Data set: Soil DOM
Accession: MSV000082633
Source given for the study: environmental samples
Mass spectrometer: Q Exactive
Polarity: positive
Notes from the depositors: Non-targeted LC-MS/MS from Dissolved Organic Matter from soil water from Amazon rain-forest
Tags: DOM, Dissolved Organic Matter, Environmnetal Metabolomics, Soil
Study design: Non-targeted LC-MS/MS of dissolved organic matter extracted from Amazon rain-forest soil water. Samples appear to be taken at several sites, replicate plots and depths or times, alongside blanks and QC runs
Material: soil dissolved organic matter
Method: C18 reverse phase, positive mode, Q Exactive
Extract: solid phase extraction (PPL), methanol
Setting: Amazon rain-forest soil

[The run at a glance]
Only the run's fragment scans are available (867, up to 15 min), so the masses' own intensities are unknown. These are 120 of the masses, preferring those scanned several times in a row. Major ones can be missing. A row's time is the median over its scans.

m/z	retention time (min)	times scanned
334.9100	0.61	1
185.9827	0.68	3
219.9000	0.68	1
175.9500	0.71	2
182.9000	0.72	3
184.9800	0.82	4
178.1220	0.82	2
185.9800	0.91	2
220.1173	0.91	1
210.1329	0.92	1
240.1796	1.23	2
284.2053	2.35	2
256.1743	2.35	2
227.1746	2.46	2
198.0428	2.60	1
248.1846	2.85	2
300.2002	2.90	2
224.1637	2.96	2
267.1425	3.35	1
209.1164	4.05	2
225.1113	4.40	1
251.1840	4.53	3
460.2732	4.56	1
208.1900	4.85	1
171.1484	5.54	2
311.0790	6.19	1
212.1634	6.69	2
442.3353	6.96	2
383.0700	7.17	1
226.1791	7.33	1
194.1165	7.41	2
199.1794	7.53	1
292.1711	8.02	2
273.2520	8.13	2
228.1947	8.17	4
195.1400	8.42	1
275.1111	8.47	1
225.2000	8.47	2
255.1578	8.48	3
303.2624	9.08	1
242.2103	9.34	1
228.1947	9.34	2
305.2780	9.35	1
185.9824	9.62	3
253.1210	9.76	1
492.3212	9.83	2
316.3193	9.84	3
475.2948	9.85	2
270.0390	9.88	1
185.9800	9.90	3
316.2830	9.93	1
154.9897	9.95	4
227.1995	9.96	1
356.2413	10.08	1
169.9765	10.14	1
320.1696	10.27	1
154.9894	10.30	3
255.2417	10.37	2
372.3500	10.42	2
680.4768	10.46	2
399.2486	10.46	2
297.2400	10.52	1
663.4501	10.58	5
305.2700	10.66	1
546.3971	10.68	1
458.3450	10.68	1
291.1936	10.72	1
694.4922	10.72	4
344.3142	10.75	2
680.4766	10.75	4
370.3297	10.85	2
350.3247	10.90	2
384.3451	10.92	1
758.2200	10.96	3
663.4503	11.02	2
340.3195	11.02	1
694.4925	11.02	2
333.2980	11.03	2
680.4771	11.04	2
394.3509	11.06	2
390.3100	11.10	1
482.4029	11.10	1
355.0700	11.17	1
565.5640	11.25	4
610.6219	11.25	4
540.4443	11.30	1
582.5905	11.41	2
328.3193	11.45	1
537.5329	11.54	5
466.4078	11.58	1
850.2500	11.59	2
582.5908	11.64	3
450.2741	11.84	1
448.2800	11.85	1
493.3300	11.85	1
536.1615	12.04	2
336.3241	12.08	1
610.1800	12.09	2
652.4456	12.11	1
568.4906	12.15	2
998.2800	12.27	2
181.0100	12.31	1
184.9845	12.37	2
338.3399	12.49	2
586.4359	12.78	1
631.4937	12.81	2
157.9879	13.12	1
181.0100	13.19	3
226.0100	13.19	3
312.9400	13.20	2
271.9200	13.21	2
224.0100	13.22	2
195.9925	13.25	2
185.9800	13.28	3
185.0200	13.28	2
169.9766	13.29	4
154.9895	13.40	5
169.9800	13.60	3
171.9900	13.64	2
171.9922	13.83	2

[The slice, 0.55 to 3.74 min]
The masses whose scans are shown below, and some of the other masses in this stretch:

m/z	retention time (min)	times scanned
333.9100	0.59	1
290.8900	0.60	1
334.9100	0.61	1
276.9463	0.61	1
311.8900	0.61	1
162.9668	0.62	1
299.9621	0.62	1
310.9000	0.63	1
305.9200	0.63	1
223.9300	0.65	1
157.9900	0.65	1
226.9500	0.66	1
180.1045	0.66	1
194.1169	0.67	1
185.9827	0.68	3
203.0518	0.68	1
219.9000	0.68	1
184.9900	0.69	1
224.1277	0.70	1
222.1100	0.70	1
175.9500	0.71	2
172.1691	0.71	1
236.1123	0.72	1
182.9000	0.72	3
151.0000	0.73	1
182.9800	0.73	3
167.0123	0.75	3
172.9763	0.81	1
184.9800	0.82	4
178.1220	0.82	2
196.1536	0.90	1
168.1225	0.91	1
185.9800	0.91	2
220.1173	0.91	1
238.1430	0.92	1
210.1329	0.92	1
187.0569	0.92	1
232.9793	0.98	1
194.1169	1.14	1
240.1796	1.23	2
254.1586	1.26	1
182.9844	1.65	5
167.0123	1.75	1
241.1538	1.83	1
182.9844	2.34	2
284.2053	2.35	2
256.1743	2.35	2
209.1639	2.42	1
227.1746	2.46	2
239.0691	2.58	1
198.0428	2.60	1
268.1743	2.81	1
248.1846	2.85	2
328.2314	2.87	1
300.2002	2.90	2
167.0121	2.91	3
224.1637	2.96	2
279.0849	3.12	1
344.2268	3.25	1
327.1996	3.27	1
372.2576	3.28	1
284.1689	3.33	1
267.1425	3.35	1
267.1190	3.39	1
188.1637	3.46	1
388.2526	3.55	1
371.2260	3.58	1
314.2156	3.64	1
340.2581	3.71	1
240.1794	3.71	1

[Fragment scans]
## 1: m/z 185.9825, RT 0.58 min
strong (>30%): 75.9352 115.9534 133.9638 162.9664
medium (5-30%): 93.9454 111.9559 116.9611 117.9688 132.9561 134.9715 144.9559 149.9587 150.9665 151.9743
Reads as inorganic or metal-containing ion. Confidence 0.80.

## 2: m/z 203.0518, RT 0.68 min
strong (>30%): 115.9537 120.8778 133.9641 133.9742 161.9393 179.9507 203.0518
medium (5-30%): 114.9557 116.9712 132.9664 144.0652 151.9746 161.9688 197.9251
Unassigned.

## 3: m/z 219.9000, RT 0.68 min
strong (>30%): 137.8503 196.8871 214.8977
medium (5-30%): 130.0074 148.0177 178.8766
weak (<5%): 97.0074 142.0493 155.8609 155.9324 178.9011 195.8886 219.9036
Reads as inorganic or metal-containing ion. Confidence 0.80.

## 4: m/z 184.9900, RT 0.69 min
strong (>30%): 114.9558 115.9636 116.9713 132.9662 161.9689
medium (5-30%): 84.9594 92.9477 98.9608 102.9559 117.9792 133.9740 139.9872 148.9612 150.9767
Reads as inorganic or metal-containing ion. Confidence 0.80.

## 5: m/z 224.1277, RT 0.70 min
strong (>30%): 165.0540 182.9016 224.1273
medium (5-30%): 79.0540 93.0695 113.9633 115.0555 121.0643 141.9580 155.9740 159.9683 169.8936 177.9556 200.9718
The ion is C12H18NO3+. A better scan would help confirm this.

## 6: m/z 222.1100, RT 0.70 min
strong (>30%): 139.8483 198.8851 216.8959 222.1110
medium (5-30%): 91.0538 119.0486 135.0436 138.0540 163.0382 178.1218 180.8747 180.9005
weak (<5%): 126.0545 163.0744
Low-mass fragments fit 138.0540 C7H8NO2+.

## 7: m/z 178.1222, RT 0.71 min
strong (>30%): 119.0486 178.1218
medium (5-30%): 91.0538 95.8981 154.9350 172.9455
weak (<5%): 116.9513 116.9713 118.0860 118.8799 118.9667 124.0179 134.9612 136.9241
Ion formula probably C11H16NO+. Confidence 0.83.
Peak assignments:
91.0538 C7H7+ loss of C4H9NO
119.0486 C8H7O+ loss of C3H9N
178.1218 precursor

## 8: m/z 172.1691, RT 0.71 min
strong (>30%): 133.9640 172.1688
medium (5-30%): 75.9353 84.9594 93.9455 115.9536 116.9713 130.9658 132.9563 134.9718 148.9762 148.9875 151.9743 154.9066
Ion formula probably C10H22NO+. A better scan would help confirm this. Much of the strong signal is not assigned to this ion.

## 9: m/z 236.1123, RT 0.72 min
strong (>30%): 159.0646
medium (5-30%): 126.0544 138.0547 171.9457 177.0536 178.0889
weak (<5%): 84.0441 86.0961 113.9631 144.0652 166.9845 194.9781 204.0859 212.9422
Likely triacetin, CC(=O)OCC(COC(C)=O)OC(C)=O (C9H14O6, [M+NH4]+). Confidence 0.75.
Possible structures for C9H14O6 [M+NH4]+ (probability):
0.75 triacetin, CC(=O)OCC(COC(C)=O)OC(C)=O
0.25 other
Peak assignments:
159.0646 C7H11O4+ loss of C2H7NO2

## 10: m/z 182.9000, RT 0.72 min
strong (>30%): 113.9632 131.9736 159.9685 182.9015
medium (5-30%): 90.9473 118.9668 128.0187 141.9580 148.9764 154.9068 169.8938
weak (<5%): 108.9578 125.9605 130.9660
Reads as inorganic or metal-containing ion. Confidence 0.80.

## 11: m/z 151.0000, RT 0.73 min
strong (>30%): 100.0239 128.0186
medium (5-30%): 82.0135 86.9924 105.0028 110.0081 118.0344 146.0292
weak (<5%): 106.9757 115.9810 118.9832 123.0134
Probably not a sample metabolite as such: magnesium adduct ion, MgC3H8O3Cl+. Confidence 0.51.

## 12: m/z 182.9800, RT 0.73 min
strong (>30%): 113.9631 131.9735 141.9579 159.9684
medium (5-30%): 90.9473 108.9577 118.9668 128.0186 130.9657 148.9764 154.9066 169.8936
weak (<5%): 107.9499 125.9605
Reads as inorganic or metal-containing ion. Confidence 0.80.

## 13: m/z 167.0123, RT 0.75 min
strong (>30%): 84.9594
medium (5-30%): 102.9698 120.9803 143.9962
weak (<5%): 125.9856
Reads as inorganic or metal-containing ion. Confidence 0.80.

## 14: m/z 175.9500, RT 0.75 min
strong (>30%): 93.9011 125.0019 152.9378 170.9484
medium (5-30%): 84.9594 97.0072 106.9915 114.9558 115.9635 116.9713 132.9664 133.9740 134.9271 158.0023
Reads as inorganic or metal-containing ion. Confidence 0.80.

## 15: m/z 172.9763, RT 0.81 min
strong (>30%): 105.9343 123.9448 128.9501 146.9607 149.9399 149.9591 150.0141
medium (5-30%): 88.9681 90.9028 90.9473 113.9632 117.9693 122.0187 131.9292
Reads as inorganic or metal-containing ion. Confidence 0.80.

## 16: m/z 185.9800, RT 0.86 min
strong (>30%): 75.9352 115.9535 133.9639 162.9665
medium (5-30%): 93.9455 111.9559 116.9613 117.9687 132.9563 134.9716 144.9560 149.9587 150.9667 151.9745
Reads as inorganic or metal-containing ion. Confidence 0.80.

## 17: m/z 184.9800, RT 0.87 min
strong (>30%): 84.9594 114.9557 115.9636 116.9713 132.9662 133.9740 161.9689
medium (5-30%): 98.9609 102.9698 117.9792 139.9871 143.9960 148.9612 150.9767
Reads as inorganic or metal-containing ion. Confidence 0.80.

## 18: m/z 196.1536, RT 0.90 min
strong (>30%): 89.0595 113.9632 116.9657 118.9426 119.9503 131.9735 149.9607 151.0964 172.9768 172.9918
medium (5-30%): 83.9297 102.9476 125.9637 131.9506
Ion formula probably C8H22NO4+. A better scan would help confirm this. Much of the strong signal is not assigned to this ion.

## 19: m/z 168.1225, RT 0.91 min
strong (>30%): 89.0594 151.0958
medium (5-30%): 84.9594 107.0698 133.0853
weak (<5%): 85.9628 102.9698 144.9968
Likely Triethylene glycol, OCCOCCOCCO (C6H14O4, [M+NH4]+). Confidence 0.81. Class: Organooxygen compounds.
Possible structures for C6H14O4 [M+NH4]+ (probability):
0.81 Triethylene glycol, OCCOCCOCCO
0.19 other
Peak assignments:
89.0594 C4H9O2+
107.0698 C4H11O3+ loss of C2H7NO
133.0853 C6H13O3+ loss of H2O + NH3
151.0958 C6H15O4+ loss of NH3

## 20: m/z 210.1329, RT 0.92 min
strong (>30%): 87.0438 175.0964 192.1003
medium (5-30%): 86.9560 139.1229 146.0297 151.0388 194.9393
Ion formula probably C8H20NO5+. Confidence 0.51.
Possible structures for C8H16O5 [M+NH4]+ (probability):
0.13 2-[2-(2-hydroxyethoxy)ethoxy]ethyl acetate, CC(=O)OCCOCCOCCO
0.87 other
Peak assignments:
87.0438 C4H7O2+
175.0964 C8H15O4+ loss of H2O + NH3

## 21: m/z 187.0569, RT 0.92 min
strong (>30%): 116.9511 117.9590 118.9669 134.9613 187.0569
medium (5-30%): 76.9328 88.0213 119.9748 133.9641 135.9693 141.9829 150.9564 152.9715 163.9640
Ion formula probably C6H12NaO5+. The call may need more than this one scan. Much of the strong signal is not assigned to this ion.

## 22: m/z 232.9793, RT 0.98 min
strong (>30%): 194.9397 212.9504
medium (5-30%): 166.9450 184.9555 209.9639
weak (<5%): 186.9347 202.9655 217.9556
Reads as inorganic or metal-containing ion. Confidence 0.80.

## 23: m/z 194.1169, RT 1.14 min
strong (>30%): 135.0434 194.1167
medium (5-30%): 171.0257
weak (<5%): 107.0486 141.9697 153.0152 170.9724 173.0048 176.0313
The ion is C11H16NO2+. A better scan would help confirm this. Confidence 0.93.
Peak assignments:
107.0486 C7H7O+ loss of C4H9NO
135.0434 C8H7O2+ loss of C3H9N
194.1167 precursor

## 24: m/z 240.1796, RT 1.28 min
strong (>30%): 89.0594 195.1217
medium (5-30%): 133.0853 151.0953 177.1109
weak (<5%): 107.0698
Likely 3,6,9,12-Tetraoxatetradecan-1-ol, CCOCCOCCOCCOCCO (C10H22O5, [M+NH4]+). Confidence 0.73.
Possible structures for C10H22O5 [M+NH4]+ (probability):
0.73 3,6,9,12-Tetraoxatetradecan-1-ol, CCOCCOCCOCCOCCO
0.27 other
Peak assignments:
89.0594 C4H9O2+
107.0698 C4H11O3+ loss of C6H15NO2
151.0953 C6H15O4+ loss of C4H11NO
177.1109 C8H17O4+
195.1217 C8H19O5+ loss of C2H7N

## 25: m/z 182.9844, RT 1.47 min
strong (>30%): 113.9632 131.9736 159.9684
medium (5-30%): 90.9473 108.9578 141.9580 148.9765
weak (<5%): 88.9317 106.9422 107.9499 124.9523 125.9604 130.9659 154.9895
Probably not a sample metabolite as such: iron adduct ion, FeC5H7N2O2+. Confidence 0.91.

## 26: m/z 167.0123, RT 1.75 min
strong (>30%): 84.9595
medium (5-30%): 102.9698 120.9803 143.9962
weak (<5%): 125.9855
Reads as inorganic or metal-containing ion. Confidence 0.80.

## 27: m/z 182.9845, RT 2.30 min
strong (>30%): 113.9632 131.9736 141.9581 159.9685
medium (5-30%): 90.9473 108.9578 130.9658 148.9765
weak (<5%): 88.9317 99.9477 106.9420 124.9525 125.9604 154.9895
Reads as inorganic or metal-containing ion. Confidence 0.80.

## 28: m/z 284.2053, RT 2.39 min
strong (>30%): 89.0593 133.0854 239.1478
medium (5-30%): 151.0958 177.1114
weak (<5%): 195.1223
[M+NH4]+ of C12H26O6; best candidate, uncertain: 3,6,9,12,15-Pentaoxaheptadecan-1-ol, CCOCCOCCOCCOCCOCCO. Confidence 0.55.
Possible structures for C12H26O6 [M+NH4]+ (probability):
0.55 3,6,9,12,15-Pentaoxaheptadecan-1-ol, CCOCCOCCOCCOCCOCCO
0.45 other
Peak assignments:
89.0593 C4H9O2+
133.0854 C6H13O3+
151.0958 C6H15O4+ loss of C6H15NO2
239.1478 C10H23O6+ loss of C2H7N

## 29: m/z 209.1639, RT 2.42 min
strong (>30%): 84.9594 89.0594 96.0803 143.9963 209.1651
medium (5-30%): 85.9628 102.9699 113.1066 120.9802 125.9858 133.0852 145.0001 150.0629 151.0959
The ion is C12H21N2O+. Another ion of the same compound would help confirm this. Much of the strong signal is not assigned to this ion.

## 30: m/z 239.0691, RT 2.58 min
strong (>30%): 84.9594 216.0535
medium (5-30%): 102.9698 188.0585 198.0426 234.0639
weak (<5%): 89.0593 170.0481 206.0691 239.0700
Probably not a sample metabolite as such: calcium adduct ion, CaC9H15N2O3+. Confidence 0.63.

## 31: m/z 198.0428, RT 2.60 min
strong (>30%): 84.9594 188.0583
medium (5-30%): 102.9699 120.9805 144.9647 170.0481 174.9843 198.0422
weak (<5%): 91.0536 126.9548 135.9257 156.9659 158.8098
Probably not a sample metabolite as such: calcium adduct ion, CaC7H12NO3+. Confidence 0.80.

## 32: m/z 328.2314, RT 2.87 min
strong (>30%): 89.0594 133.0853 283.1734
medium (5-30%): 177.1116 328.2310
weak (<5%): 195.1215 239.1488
[M+NH4]+ of C14H30O7; best candidate, uncertain: CCOCCOCCOCCOCCOCCOCCO. Confidence 0.63.
Possible structures for C14H30O7 [M+NH4]+ (probability):
0.63 CCOCCOCCOCCOCCOCCOCCO
0.37 other
Peak assignments:
89.0594 C4H9O2+
133.0853 C6H13O3+
177.1116 C8H17O4+
283.1734 C12H27O7+ loss of C2H7N
328.2310 precursor

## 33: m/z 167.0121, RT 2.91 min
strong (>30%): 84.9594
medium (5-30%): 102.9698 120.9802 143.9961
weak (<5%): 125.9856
Reads as inorganic or metal-containing ion. Confidence 0.80.

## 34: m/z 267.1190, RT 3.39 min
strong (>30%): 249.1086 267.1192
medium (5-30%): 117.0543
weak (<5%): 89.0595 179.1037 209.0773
Ion formula probably C12H20NaO5+. Confidence 0.85.
Peak assignments:
117.0543 C5H9O3+ loss of C7H11NaO2
209.0773 C9H14NaO4+ loss of C3H6O
249.1086 C12H18NaO4+ loss of H2O
267.1192 precursor

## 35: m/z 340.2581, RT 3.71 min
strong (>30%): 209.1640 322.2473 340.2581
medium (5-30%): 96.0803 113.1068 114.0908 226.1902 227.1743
Likely O=C1CCCCCNC(=O)CCCCCNC(=O)CCCCCN1 (C18H33N3O3, [M+H]+). Confidence 0.75.
Possible structures for C18H33N3O3 [M+H]+ (probability):
0.75 O=C1CCCCCNC(=O)CCCCCNC(=O)CCCCCN1
0.25 other
Peak assignments:
96.0803 C6H10N+
113.1068 C6H13N2+
114.0908 C6H12NO+
209.1640 C12H21N2O+ loss of C6H13NO2
226.1902 C12H24N3O+ loss of C6H10O2
227.1743 C12H23N2O2+ loss of C6H11NO
322.2473 C18H32N3O2+ loss of H2O
340.2581 precursor

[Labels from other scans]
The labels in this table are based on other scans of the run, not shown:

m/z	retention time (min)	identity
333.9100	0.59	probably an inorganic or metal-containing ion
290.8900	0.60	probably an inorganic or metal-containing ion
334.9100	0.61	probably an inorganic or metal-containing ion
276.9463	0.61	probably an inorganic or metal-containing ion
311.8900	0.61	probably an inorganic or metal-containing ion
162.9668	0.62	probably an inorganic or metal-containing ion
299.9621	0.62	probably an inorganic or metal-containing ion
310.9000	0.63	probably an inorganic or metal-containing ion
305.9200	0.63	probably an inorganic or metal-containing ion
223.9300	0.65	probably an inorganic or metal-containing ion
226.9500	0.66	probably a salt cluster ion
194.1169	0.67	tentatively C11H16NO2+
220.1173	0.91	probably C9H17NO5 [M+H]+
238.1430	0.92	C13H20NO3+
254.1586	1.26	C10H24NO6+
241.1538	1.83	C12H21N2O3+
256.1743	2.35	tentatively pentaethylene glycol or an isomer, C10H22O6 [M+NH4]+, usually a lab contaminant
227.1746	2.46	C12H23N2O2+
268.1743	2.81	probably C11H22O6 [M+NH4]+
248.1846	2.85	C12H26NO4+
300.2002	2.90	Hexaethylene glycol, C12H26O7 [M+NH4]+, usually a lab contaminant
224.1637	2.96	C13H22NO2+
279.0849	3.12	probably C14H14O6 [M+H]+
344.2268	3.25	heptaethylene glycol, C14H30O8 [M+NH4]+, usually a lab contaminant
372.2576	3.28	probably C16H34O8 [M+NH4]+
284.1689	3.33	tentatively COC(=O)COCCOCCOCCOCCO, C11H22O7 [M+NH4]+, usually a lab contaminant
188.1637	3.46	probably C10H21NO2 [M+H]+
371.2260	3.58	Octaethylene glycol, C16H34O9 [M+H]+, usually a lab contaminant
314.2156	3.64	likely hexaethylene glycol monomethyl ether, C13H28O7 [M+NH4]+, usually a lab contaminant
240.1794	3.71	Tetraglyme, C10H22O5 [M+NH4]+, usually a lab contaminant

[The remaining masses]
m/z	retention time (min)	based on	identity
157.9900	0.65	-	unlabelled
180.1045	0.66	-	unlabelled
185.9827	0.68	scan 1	probably an inorganic or metal-containing ion
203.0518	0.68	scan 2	unlabelled
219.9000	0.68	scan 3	probably an inorganic or metal-containing ion
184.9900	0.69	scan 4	probably an inorganic or metal-containing ion
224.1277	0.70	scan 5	probably C12H18NO3+
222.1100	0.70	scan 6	unlabelled
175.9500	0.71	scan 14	probably an inorganic or metal-containing ion
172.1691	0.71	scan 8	tentatively C10H22NO+ (the spectrum may be mixed)
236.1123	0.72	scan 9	likely triacetin, C9H14O6 [M+NH4]+
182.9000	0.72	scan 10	probably an inorganic or metal-containing ion
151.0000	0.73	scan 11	probably a magnesium adduct ion
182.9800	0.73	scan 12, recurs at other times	probably an inorganic or metal-containing ion (perhaps background, or a peak's tail)
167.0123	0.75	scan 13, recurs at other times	probably an inorganic or metal-containing ion (perhaps background, or a peak's tail)
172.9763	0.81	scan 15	probably an inorganic or metal-containing ion
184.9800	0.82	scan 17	probably an inorganic or metal-containing ion
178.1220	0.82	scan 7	tentatively C11H16NO+
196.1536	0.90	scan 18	tentatively C8H22NO4+ (the spectrum may be mixed)
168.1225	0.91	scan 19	likely Triethylene glycol, C6H14O4 [M+NH4]+, usually a lab contaminant
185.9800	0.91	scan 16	probably an inorganic or metal-containing ion
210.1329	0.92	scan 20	tentatively C8H20NO5+
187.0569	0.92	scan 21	tentatively C6H12NaO5+ (the spectrum may be mixed)
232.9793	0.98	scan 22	probably an inorganic or metal-containing ion
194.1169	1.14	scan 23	probably C11H16NO2+
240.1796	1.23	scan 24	likely 3,6,9,12-Tetraoxatetradecan-1-ol, C10H22O5 [M+NH4]+, usually a lab contaminant
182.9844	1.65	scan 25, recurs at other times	probably an iron adduct ion (perhaps background, or a peak's tail)
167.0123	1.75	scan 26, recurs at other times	probably an inorganic or metal-containing ion (perhaps background, or a peak's tail)
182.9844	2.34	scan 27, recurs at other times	probably an inorganic or metal-containing ion (perhaps background, or a peak's tail)
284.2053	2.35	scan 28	tentatively 3,6,9,12,15-Pentaoxaheptadecan-1-ol, C12H26O6 [M+NH4]+, usually a lab contaminant
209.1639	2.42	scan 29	probably C12H21N2O+ (the spectrum may be mixed)
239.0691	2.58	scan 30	probably a calcium adduct ion
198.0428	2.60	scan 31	probably a calcium adduct ion
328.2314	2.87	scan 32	tentatively CCOCCOCCOCCOCCOCCOCCO, C14H30O7 [M+NH4]+, usually a lab contaminant
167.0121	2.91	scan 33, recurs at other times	probably an inorganic or metal-containing ion (perhaps background, or a peak's tail)
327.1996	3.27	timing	probably [M+H]+ of the molecule that gives 344.2268 (heptaethylene glycol), usually a lab contaminant
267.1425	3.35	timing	probably [M+H]+ of the molecule that gives 284.1689 (tentatively COC(=O)COCCOCCOCCOCCO), usually a lab contaminant
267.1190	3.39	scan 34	tentatively C12H20NaO5+
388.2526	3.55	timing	probably [M+NH4]+ of the molecule that gives 371.2260 (Octaethylene glycol), usually a lab contaminant
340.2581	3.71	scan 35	likely O=C1CCCCCNC(=O)CCCCCNC(=O)CCCCCN1, C18H33N3O3 [M+H]+, usually a lab contaminant

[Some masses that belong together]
- At 3.25 min, 2 masses probably come from one molecule, heptaethylene glycol (C14H30O8), usually a lab contaminant: 344.2268 [M+NH4]+ and 327.1996 [M+H]+.
- At 3.33 min, 2 masses probably come from one molecule, tentatively COC(=O)COCCOCCOCCOCCO (C11H22O7), usually a lab contaminant: 284.1689 [M+NH4]+ and 267.1425 [M+H]+.
- At 3.58 min, 2 masses probably come from one molecule, Octaethylene glycol (C16H34O9), usually a lab contaminant: 371.2260 [M+H]+ and 388.2526 [M+NH4]+.